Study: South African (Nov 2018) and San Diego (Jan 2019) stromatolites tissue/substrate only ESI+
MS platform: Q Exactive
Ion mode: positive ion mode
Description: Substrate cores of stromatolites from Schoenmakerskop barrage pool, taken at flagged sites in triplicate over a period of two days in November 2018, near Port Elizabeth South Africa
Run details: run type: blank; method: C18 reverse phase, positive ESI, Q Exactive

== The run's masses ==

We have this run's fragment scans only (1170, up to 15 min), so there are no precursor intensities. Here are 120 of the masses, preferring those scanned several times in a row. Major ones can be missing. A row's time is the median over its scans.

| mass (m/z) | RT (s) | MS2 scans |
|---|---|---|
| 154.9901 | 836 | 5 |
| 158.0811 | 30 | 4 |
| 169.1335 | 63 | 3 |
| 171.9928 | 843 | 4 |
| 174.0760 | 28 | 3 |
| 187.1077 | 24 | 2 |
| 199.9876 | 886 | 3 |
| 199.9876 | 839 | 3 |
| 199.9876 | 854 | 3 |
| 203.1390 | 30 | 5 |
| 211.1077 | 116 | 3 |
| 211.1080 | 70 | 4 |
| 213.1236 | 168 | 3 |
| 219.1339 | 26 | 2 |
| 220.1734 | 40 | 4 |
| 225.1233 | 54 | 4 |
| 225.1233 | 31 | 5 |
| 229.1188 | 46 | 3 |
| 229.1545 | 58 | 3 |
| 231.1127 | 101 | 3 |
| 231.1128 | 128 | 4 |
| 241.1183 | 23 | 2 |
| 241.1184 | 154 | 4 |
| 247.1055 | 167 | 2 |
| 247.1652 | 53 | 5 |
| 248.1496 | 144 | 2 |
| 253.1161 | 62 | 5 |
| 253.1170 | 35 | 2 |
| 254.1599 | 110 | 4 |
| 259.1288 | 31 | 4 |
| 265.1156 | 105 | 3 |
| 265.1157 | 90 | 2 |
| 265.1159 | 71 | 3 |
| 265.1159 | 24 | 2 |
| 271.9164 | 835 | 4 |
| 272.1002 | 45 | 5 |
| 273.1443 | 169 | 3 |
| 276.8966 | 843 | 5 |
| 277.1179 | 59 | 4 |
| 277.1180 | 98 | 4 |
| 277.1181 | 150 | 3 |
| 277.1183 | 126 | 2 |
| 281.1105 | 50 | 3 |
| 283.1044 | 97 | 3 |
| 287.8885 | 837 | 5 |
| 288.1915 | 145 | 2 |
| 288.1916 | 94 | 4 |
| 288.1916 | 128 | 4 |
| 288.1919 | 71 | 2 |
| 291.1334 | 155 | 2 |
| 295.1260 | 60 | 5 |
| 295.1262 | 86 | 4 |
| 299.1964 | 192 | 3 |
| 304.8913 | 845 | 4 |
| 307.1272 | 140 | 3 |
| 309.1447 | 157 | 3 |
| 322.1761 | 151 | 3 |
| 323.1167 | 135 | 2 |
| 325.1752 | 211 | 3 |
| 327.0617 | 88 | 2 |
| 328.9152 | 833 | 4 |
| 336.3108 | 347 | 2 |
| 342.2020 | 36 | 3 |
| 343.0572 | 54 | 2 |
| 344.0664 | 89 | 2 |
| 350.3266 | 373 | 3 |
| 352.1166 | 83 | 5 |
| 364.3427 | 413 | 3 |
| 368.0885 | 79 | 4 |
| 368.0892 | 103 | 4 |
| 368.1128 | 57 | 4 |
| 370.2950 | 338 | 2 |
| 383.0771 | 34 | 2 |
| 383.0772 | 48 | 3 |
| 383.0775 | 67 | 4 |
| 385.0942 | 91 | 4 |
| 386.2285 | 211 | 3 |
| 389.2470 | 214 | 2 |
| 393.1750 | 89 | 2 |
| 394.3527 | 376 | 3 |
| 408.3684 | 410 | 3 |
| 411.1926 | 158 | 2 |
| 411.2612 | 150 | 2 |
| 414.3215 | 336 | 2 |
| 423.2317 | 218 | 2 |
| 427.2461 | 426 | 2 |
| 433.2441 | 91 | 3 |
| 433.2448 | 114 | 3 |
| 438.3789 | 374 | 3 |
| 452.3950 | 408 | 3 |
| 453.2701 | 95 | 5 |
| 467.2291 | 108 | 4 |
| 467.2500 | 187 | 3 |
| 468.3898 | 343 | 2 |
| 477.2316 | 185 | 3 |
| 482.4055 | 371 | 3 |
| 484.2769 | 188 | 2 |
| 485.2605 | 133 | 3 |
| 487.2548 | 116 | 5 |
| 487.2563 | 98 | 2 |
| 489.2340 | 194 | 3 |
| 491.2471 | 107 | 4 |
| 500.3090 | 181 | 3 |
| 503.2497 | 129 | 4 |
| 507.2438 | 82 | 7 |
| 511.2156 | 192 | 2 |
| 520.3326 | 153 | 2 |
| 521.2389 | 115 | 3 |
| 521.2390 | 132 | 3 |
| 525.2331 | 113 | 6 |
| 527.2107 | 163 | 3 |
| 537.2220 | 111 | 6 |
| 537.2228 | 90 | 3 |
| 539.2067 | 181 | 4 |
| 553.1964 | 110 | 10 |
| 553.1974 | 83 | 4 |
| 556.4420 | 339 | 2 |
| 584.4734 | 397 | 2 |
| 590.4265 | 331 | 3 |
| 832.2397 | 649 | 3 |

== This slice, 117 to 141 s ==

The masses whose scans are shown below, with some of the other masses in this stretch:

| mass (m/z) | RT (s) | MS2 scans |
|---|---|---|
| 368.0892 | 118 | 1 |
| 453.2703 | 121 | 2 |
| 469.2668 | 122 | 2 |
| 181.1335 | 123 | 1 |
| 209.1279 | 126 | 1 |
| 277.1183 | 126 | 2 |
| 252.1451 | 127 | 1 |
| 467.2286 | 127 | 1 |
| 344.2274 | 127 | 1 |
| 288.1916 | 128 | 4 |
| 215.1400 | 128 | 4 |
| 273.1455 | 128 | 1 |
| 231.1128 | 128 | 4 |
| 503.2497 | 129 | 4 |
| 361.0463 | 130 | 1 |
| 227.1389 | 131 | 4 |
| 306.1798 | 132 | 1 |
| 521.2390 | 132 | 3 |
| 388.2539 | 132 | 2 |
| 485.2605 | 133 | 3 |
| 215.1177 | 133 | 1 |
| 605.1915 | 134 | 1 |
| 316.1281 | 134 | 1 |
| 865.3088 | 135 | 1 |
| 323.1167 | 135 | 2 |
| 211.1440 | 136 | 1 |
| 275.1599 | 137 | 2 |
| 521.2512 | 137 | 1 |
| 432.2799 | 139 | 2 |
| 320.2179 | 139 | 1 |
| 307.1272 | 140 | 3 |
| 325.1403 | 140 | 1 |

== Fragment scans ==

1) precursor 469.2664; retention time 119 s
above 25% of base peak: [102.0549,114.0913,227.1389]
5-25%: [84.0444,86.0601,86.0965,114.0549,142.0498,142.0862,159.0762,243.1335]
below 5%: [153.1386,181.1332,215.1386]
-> Best ion formula, uncertain: C22H37N4O7+. Estimated probability 0.51.
Assigned peaks: 243.1335: C11H19N2O4+ | 227.1389: C11H19N2O3+ | 159.0762: C6H11N2O3+ | 142.0862: C7H12NO2+ | 142.0498: C6H8NO3+ | 114.0913: C6H12NO+ | 114.0549: C5H8NO2+ | 102.0549: C4H8NO2+ | 86.0965: C5H12N+ | 86.0601: C4H8NO+ | 84.0444: C4H6NO+

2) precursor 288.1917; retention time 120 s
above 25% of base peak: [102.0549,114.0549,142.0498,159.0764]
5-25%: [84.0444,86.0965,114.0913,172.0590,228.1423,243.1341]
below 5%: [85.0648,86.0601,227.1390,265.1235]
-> Best ion formula, uncertain: C13H26N3O4+. Estimated probability 0.63.
Assigned peaks: 243.1341: C11H19N2O4+ (C2H7N lost) | 227.1390: C11H19N2O3+ (C2H7NO lost) | 159.0764: C6H11N2O3+ | 142.0498: C6H8NO3+ | 114.0913: C6H12NO+ | 114.0549: C5H8NO2+ | 102.0549: C4H8NO2+ | 86.0965: C5H12N+ | 84.0444: C4H6NO+

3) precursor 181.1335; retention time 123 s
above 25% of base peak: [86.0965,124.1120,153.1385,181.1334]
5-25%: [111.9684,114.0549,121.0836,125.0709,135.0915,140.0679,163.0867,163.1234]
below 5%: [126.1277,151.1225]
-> Composition C10H17N2O+; not identified further. Estimated probability 0.92.
Assigned peaks: 181.1334: C10H17N2O+ precursor | 163.1234: C10H15N2+ (H2O lost) | 153.1385: C9H17N2+ (CO lost) | 151.1225: C9H15N2+ (CH2O lost) | 135.0915: C8H11N2+ (C2H6O lost) | 126.1277: C8H16N+ (C2HNO lost) | 125.0709: C6H9N2O+ (C4H8 lost) | 124.1120: C8H14N+ (C2H3NO lost) | 86.0965: C5H12N+ (C5H5NO lost)

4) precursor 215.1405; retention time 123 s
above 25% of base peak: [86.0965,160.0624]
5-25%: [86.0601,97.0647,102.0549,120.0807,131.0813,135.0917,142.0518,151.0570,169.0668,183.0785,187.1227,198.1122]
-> By mass alone: 131.0813 C5H11N2O2+, 102.0549 C4H8NO2+, 97.0647 C6H9O+, 86.0965 C5H12N+, 86.0601 C4H8NO+. Often a marker: 86.0965 (leucine or isoleucine immonium); isomers are possible. Formula: undetermined. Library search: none.

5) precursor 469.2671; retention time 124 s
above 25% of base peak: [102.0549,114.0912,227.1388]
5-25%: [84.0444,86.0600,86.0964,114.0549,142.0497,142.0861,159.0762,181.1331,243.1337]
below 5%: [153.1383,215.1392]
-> Best ion formula, uncertain: C22H37N4O7+. Estimated probability 0.51.
Assigned peaks: 243.1337: C11H19N2O4+ | 227.1388: C11H19N2O3+ | 181.1331: C10H17N2O+ | 159.0762: C6H11N2O3+ | 142.0861: C7H12NO2+ | 142.0497: C6H8NO3+ | 114.0912: C6H12NO+ | 114.0549: C5H8NO2+ | 102.0549: C4H8NO2+ | 86.0964: C5H12N+ | 86.0600: C4H8NO+ | 84.0444: C4H6NO+

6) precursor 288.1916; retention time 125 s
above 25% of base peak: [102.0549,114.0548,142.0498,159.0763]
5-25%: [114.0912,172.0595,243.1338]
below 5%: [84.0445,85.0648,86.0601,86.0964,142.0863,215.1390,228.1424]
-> Best ion formula, uncertain: C13H26N3O4+. Estimated probability 0.63.
Assigned peaks: 243.1338: C11H19N2O4+ (C2H7N lost) | 172.0595: C7H10NO4+ | 159.0763: C6H11N2O3+ | 142.0498: C6H8NO3+ | 114.0912: C6H12NO+ | 114.0548: C5H8NO2+ | 102.0549: C4H8NO2+ | 85.0648: C5H9O+

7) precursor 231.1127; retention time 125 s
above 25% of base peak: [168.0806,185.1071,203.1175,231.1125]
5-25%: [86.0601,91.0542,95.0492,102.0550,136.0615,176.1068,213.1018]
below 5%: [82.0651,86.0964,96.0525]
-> Composition C13H15N2O2+; not identified further. Estimated probability 1.00.
Assigned peaks: 231.1125: C13H15N2O2+ precursor | 213.1018: C13H13N2O+ (H2O lost) | 203.1175: C12H15N2O+ (CO lost) | 185.1071: C12H13N2+ (CH2O2 lost) | 176.1068: C11H14NO+ (C2HNO lost) | 168.0806: C12H10N+ (CH5NO2 lost) | 102.0550: C4H8NO2+ | 95.0492: C6H7O+ | 91.0542: C7H7+ | 86.0601: C4H8NO+ | 82.0651: C5H8N+

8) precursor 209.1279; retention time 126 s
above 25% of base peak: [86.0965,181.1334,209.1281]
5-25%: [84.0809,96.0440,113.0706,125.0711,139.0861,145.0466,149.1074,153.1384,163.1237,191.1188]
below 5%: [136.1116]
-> Composition C11H17N2O2+; not identified further. Estimated probability 0.95. Class: Carboxylic acids and derivatives.
Assigned peaks: 209.1281: C11H17N2O2+ precursor | 181.1334: C10H17N2O+ (CO lost) | 163.1237: C10H15N2+ (CH2O2 lost) | 153.1384: C9H17N2+ (C2O2 lost) | 149.1074: C9H13N2+ (C2H4O2 lost) | 139.0861: C7H11N2O+ (C4H6O lost) | 136.1116: C9H14N+ (C2H3NO2 lost) | 125.0711: C6H9N2O+ (C5H8O lost) | 113.0706: C5H9N2O+ (C6H8O lost) | 96.0440: C5H6NO+ | 86.0965: C5H12N+ | 84.0809: C5H10N+

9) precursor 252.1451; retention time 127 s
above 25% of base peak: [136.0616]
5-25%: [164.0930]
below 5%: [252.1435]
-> Best ion formula, uncertain: C11H18N5O2+. Estimated probability 0.57.
Assigned peaks: 252.1435: C11H18N5O2+ precursor | 164.0930: C7H10N5+ (C4H8O2 lost) | 136.0616: C5H6N5+

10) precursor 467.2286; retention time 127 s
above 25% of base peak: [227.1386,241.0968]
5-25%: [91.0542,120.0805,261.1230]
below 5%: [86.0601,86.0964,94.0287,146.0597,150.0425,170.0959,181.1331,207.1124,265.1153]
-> Ion C25H31N4O5+, likely [M+H]+ of C25H30N4O5; structure open. Estimated probability 0.86.
Assigned peaks: 261.1230: C14H17N2O3+ | 241.0968: C14H13N2O2+ | 227.1386: C11H19N2O3+ | 120.0805: C8H10N+ | 94.0287: C5H4NO+ | 91.0542: C7H7+ | 86.0964: C5H12N+ | 86.0601: C4H8NO+

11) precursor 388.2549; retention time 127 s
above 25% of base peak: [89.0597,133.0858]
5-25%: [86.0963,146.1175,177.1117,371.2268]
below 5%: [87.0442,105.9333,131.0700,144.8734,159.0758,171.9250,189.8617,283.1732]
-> Likely Octaethylene glycol, OCCOCCOCCOCCOCCOCCOCCOCCO (C16H34O9, [M+NH4]+). Estimated probability 0.89. Class: Organooxygen compounds.
Possible structures for C16H34O9 [M+NH4]+ (probability): Octaethylene glycol, OCCOCCOCCOCCOCCOCCOCCOCCO, p=0.89 | none of these, p=0.11
Assigned peaks: 371.2268: C16H35O9+ (NH3 lost) | 177.1117: C8H17O4+ (piece *CCOCCOCCOCCO) | 133.0858: C6H13O3+ (piece *CCOCCOCCO) | 89.0597: C4H9O2+ (piece *CCOCCO) | 87.0442: C4H7O2+

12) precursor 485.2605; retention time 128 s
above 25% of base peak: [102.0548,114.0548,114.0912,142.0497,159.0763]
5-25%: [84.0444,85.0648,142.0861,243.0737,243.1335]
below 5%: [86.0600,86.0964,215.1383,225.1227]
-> Best ion formula, uncertain: C22H37N4O8+. Estimated probability 0.80.
Assigned peaks: 243.1335: C11H19N2O4+ | 159.0763: C6H11N2O3+ | 142.0861: C7H12NO2+ | 142.0497: C6H8NO3+ | 114.0912: C6H12NO+ | 114.0548: C5H8NO2+ | 102.0548: C4H8NO2+ | 85.0648: C5H9O+ | 84.0444: C4H6NO+

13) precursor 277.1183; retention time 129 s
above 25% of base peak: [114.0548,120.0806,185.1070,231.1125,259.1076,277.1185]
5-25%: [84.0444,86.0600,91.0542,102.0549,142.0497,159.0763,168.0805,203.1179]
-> Ion C14H17N2O4+, likely [M+H]+ of C14H16N2O4; structure open. Estimated probability 0.76. Class: Carboxylic acids and derivatives.
Assigned peaks: 277.1185: C14H17N2O4+ precursor | 259.1076: C14H15N2O3+ (H2O lost) | 231.1125: C13H15N2O2+ (CH2O2 lost) | 203.1179: C12H15N2O+ (C2H2O3 lost) | 185.1070: C12H13N2+ (C2H4O4 lost) | 168.0805: C12H10N+ | 159.0763: C6H11N2O3+ | 142.0497: C6H8NO3+ | 120.0806: C8H10N+ | 114.0548: C5H8NO2+ | 102.0549: C4H8NO2+ | 91.0542: C7H7+ | 86.0600: C4H8NO+ | 84.0444: C4H6NO+

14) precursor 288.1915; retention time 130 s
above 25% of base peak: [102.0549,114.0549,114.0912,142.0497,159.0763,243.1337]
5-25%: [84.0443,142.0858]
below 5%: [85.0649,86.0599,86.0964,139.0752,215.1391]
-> Best ion formula, uncertain: C13H26N3O4+. Estimated probability 0.63.
Assigned peaks: 243.1337: C11H19N2O4+ (C2H7N lost) | 159.0763: C6H11N2O3+ | 142.0858: C7H12NO2+ | 142.0497: C6H8NO3+ | 114.0912: C6H12NO+ | 114.0549: C5H8NO2+ | 102.0549: C4H8NO2+ | 85.0649: C5H9O+ | 84.0443: C4H6NO+

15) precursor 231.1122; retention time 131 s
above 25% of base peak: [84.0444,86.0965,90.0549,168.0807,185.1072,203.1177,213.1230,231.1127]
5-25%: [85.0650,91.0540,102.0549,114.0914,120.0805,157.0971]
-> Composition C13H15N2O2+; not identified further. Estimated probability 1.00.
Assigned peaks: 231.1127: C13H15N2O2+ precursor | 203.1177: C12H15N2O+ (CO lost) | 185.1072: C12H13N2+ (CH2O2 lost) | 168.0807: C12H10N+ (CH5NO2 lost) | 120.0805: C8H10N+ | 102.0549: C4H8NO2+ | 91.0540: C7H7+ | 90.0549: C3H8NO2+ | 85.0650: C5H9O+ | 84.0444: C4H6NO+

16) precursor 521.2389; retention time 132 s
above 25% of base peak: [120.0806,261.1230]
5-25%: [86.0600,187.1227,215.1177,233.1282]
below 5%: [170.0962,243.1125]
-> Composition C28H33N4O6+; not identified further. Estimated probability 1.00. Class: Carboxylic acids and derivatives.
Assigned peaks: 261.1230: C14H17N2O3+ | 233.1282: C13H17N2O2+ | 215.1177: C13H15N2O+ | 187.1227: C12H15N2+ | 120.0806: C8H10N+ | 86.0600: C4H8NO+

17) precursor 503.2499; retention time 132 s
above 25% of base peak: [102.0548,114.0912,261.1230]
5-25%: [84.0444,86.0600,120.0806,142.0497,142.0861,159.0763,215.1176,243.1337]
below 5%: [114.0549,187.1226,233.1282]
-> Composition C25H35N4O7+; not identified further. Estimated probability 0.92.
Assigned peaks: 261.1230: C14H17N2O3+ | 243.1337: C11H19N2O4+ | 233.1282: C13H17N2O2+ | 215.1176: C13H15N2O+ | 187.1226: C12H15N2+ | 159.0763: C6H11N2O3+ | 142.0861: C7H12NO2+ | 142.0497: C6H8NO3+ | 120.0806: C8H10N+ | 114.0912: C6H12NO+ | 114.0549: C5H8NO2+ | 102.0548: C4H8NO2+ | 86.0600: C4H8NO+ | 84.0444: C4H6NO+

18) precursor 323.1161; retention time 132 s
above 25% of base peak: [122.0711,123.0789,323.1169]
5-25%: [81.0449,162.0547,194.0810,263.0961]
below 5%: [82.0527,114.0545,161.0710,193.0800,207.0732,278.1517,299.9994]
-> Composition C14H19N4O3S+; not identified further. Estimated probability 0.92. Class: Diazines.
Possible structures (probability): Cc1ncc(C[n+]2csc(CCOC(=O)CO)c2C)c(N)n1 as [M]+, p=0.25 | CC(=O)OCCc1sc(=O)n(Cc2cnc(C)nc2N)c1C as [M+H]+ (in silico), p=0.04 | none of these, p=0.71
Assigned peaks: 323.1169: C14H19N4O3S+ precursor | 263.0961: C12H15N4OS+ (C2H4O2 lost) | 194.0810: C10H12NO3+ | 162.0547: C9H8NO2+ | 123.0789: C6H9N3+• | 122.0711: C6H8N3+ | 81.0449: C4H5N2+

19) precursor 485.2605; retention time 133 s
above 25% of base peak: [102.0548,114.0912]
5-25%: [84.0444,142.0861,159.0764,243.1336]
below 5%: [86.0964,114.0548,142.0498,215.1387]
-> Best ion formula, uncertain: C22H37N4O8+. Estimated probability 0.80. Class: Carboxylic acids and derivatives.
Assigned peaks: 243.1336: C11H19N2O4+ | 159.0764: C6H11N2O3+ | 142.0861: C7H12NO2+ | 114.0912: C6H12NO+ | 102.0548: C4H8NO2+ | 84.0444: C4H6NO+

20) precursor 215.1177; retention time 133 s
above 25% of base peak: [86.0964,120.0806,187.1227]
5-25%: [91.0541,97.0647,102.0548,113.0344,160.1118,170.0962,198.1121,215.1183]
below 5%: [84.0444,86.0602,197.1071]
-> Composition C13H15N2O+; not identified further.

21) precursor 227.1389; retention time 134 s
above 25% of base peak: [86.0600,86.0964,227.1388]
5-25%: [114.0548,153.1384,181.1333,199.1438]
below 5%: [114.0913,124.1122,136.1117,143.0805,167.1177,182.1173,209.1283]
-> Ion C11H19N2O3+, likely [M+H]+ of C11H18N2O3; structure open. Estimated probability 0.98. Class: Carboxylic acids and derivatives.
Possible structures for C11H18N2O3 [M+H]+ (probability): CC(C)CC1NC(=O)C2C(O)CCN2C1=O, p=0.27 | cyclo(L-Leu-L-4-Hyp), CC(C)CC1NC(=O)C2CC(O)CN2C1=O, p=0.12 | cyclo(2-Hydroxy-Pro-Leu), CC(C)CC1NC(=O)C2(O)CCCN2C1=O, p=0.09 | CCC(C)C1NC(=O)C2C(O)CCN2C1=O, p=0.06 | CC(C)CC1N=C(O)C2CCC(O)N2C1=O, p=0.06 | none of these, p=0.40
Assigned peaks: 227.1388: C11H19N2O3+ precursor | 209.1283: C11H17N2O2+ (H2O lost) | 199.1438: C10H19N2O2+ (CO lost) | 181.1333: C10H17N2O+ (CH2O2 lost) | 167.1177: C9H15N2O+ (C2H4O2 lost) | 153.1384: C9H17N2+ (C2H2O3 lost) | 114.0913: C6H12NO+ | 114.0548: C5H8NO2+ | 86.0964: C5H12N+ | 86.0600: C4H8NO+

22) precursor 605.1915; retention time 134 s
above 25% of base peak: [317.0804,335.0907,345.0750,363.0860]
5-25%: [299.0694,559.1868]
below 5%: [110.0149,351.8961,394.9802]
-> Ranked ion formulas (unconfirmed): C35H29N2O8+, score 0.51; C27H33N4O10S+, score 0.16. The first would be C35H28N2O8 as [M+H]+. If C35H29N2O8+: fragments: 559.1868 C34H27N2O6+, 363.0860 C21H15O6+, 345.0750 C21H13O5+, 335.0907 C20H15O5+, 317.0804 C20H13O4+, 299.0694 C20H11O3+. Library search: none.

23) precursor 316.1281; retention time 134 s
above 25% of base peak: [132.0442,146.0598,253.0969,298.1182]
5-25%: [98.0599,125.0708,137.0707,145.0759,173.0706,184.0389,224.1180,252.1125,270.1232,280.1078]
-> Ion C16H18N3O4+, likely [M+H]+ of C16H17N3O4; structure open. Estimated probability 0.98.
Possible structures for C16H17N3O4 [M+H]+ (probability): Asperochramide D, O=C1NC(CC2(O)C(=O)Nc3ccccc32)C(=O)N2CCCC12, p=0.34 | O=C1C2CC3(O)c4cccc(O)c4NC3N2C(=O)C2CCCN12 (in silico), p=0.03 | none of these, p=0.63
Assigned peaks: 298.1182: C16H16N3O3+ (H2O lost) | 280.1078: C16H14N3O2+ (2 H2O lost) | 270.1232: C15H16N3O2+ (CH2O2 lost) | 253.0969: C15H13N2O2+ (CH5NO2 lost) | 252.1125: C15H14N3O+ (CH2O2 + H2O lost) | 224.1180: C14H14N3+ (C2H4O4 lost) | 184.0389: C11H6NO2+ | 173.0706: C10H9N2O+ | 146.0598: C9H8NO+ | 145.0759: C9H9N2+ | 137.0707: C7H9N2O+ | 132.0442: C8H6NO+ | 125.0708: C6H9N2O+ | 98.0599: C5H8NO+

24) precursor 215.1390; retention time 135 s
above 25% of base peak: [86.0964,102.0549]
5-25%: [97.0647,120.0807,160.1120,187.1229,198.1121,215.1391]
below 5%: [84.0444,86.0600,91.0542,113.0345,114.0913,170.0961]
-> Ion C10H19N2O3+, likely [M+H]+ of C10H18N2O3; structure open. Estimated probability 0.91.
Assigned peaks: 215.1391: C10H19N2O3+ precursor | 198.1121: C10H16NO3+ (NH3 lost) | 120.0807: C8H10N+ | 102.0549: C4H8NO2+ | 97.0647: C6H9O+ | 86.0964: C5H12N+

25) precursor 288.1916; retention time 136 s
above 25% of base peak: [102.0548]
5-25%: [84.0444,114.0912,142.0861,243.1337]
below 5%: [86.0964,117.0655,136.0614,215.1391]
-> Neutral losses: C2H7N to 243.1337. Ranked ion formulas (unconfirmed): C13H26N3O4+, score 0.80. The first would be C13H25N3O4 as [M+H]+. If C13H26N3O4+: assigned product ions: 243.1337 C11H19N2O4+, 142.0861 C7H12NO2+, 114.0912 C6H12NO+, 102.0548 C4H8NO2+, 84.0444 C4H6NO+. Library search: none.

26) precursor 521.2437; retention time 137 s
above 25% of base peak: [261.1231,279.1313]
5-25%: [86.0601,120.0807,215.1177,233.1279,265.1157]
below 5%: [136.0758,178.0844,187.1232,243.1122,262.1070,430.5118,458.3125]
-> Possibly a dimer of the ion at 261.1231. By mass alone: 120.0807 C8H10N+, 86.0601 C4H8NO+. Often a marker: 120.0807 (phenylalanine immonium); isomers are possible. Formula: undetermined. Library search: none.

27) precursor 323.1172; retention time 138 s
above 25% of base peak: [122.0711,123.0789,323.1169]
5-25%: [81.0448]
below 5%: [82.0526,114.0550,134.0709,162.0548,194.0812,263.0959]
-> Composition C14H19N4O3S+; not identified further. Estimated probability 0.92. Class: Diazines.
Possible structures (probability): Cc1ncc(C[n+]2csc(CCOC(=O)CO)c2C)c(N)n1 as [M]+, p=0.25 | CC(=O)OCCc1sc(=O)n(Cc2cnc(C)nc2N)c1C as [M+H]+ (in silico), p=0.04 | none of these, p=0.71
Assigned peaks: 323.1169: C14H19N4O3S+ precursor | 263.0959: C12H15N4OS+ (C2H4O2 lost) | 123.0789: C6H9N3+• | 122.0711: C6H8N3+ | 81.0448: C4H5N2+

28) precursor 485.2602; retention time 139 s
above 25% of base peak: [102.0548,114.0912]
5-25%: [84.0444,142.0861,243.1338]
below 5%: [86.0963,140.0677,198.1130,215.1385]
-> Best ion formula, uncertain: C22H37N4O8+. Estimated probability 0.80. Class: Carboxylic acids and derivatives.
Assigned peaks: 243.1338: C11H19N2O4+ | 215.1385: C10H19N2O3+ | 142.0861: C7H12NO2+ | 114.0912: C6H12NO+ | 102.0548: C4H8NO2+ | 84.0444: C4H6NO+

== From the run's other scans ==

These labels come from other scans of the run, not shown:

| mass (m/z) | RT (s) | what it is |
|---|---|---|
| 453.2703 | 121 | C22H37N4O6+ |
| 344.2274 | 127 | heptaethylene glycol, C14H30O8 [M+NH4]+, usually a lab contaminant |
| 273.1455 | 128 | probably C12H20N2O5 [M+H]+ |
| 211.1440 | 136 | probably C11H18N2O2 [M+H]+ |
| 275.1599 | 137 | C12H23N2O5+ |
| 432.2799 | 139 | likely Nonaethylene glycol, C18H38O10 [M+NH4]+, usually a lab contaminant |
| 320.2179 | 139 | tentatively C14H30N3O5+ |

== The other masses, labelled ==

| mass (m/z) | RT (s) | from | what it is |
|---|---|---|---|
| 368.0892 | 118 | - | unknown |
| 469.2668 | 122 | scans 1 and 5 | tentatively C22H37N4O7+ |
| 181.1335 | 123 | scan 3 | C10H17N2O+ |
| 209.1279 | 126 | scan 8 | C11H17N2O2+ |
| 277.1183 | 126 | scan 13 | probably C14H16N2O4 [M+H]+ |
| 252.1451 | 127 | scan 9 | tentatively C11H18N5O2+ |
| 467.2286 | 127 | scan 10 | probably C25H30N4O5 [M+H]+ |
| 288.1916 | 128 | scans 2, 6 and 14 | tentatively C13H26N3O4+ |
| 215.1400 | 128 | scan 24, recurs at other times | probably C10H18N2O3 [M+H]+ (perhaps background, or a peak's tail) |
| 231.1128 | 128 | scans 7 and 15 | C13H15N2O2+ |
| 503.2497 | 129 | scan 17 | C25H35N4O7+ |
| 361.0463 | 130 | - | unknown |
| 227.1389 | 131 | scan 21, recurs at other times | probably C11H18N2O3 [M+H]+ (perhaps background, or a peak's tail) |
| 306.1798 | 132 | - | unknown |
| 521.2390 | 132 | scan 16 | C28H33N4O6+ |
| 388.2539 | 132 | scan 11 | likely Octaethylene glycol, C16H34O9 [M+NH4]+, usually a lab contaminant |
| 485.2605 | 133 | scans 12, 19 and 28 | tentatively C22H37N4O8+ |
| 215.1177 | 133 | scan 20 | probably C13H15N2O+ |
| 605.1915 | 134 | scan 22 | unknown |
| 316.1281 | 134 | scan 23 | probably C16H17N3O4 [M+H]+ |
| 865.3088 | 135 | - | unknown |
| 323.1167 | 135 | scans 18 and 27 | C14H19N4O3S+ |
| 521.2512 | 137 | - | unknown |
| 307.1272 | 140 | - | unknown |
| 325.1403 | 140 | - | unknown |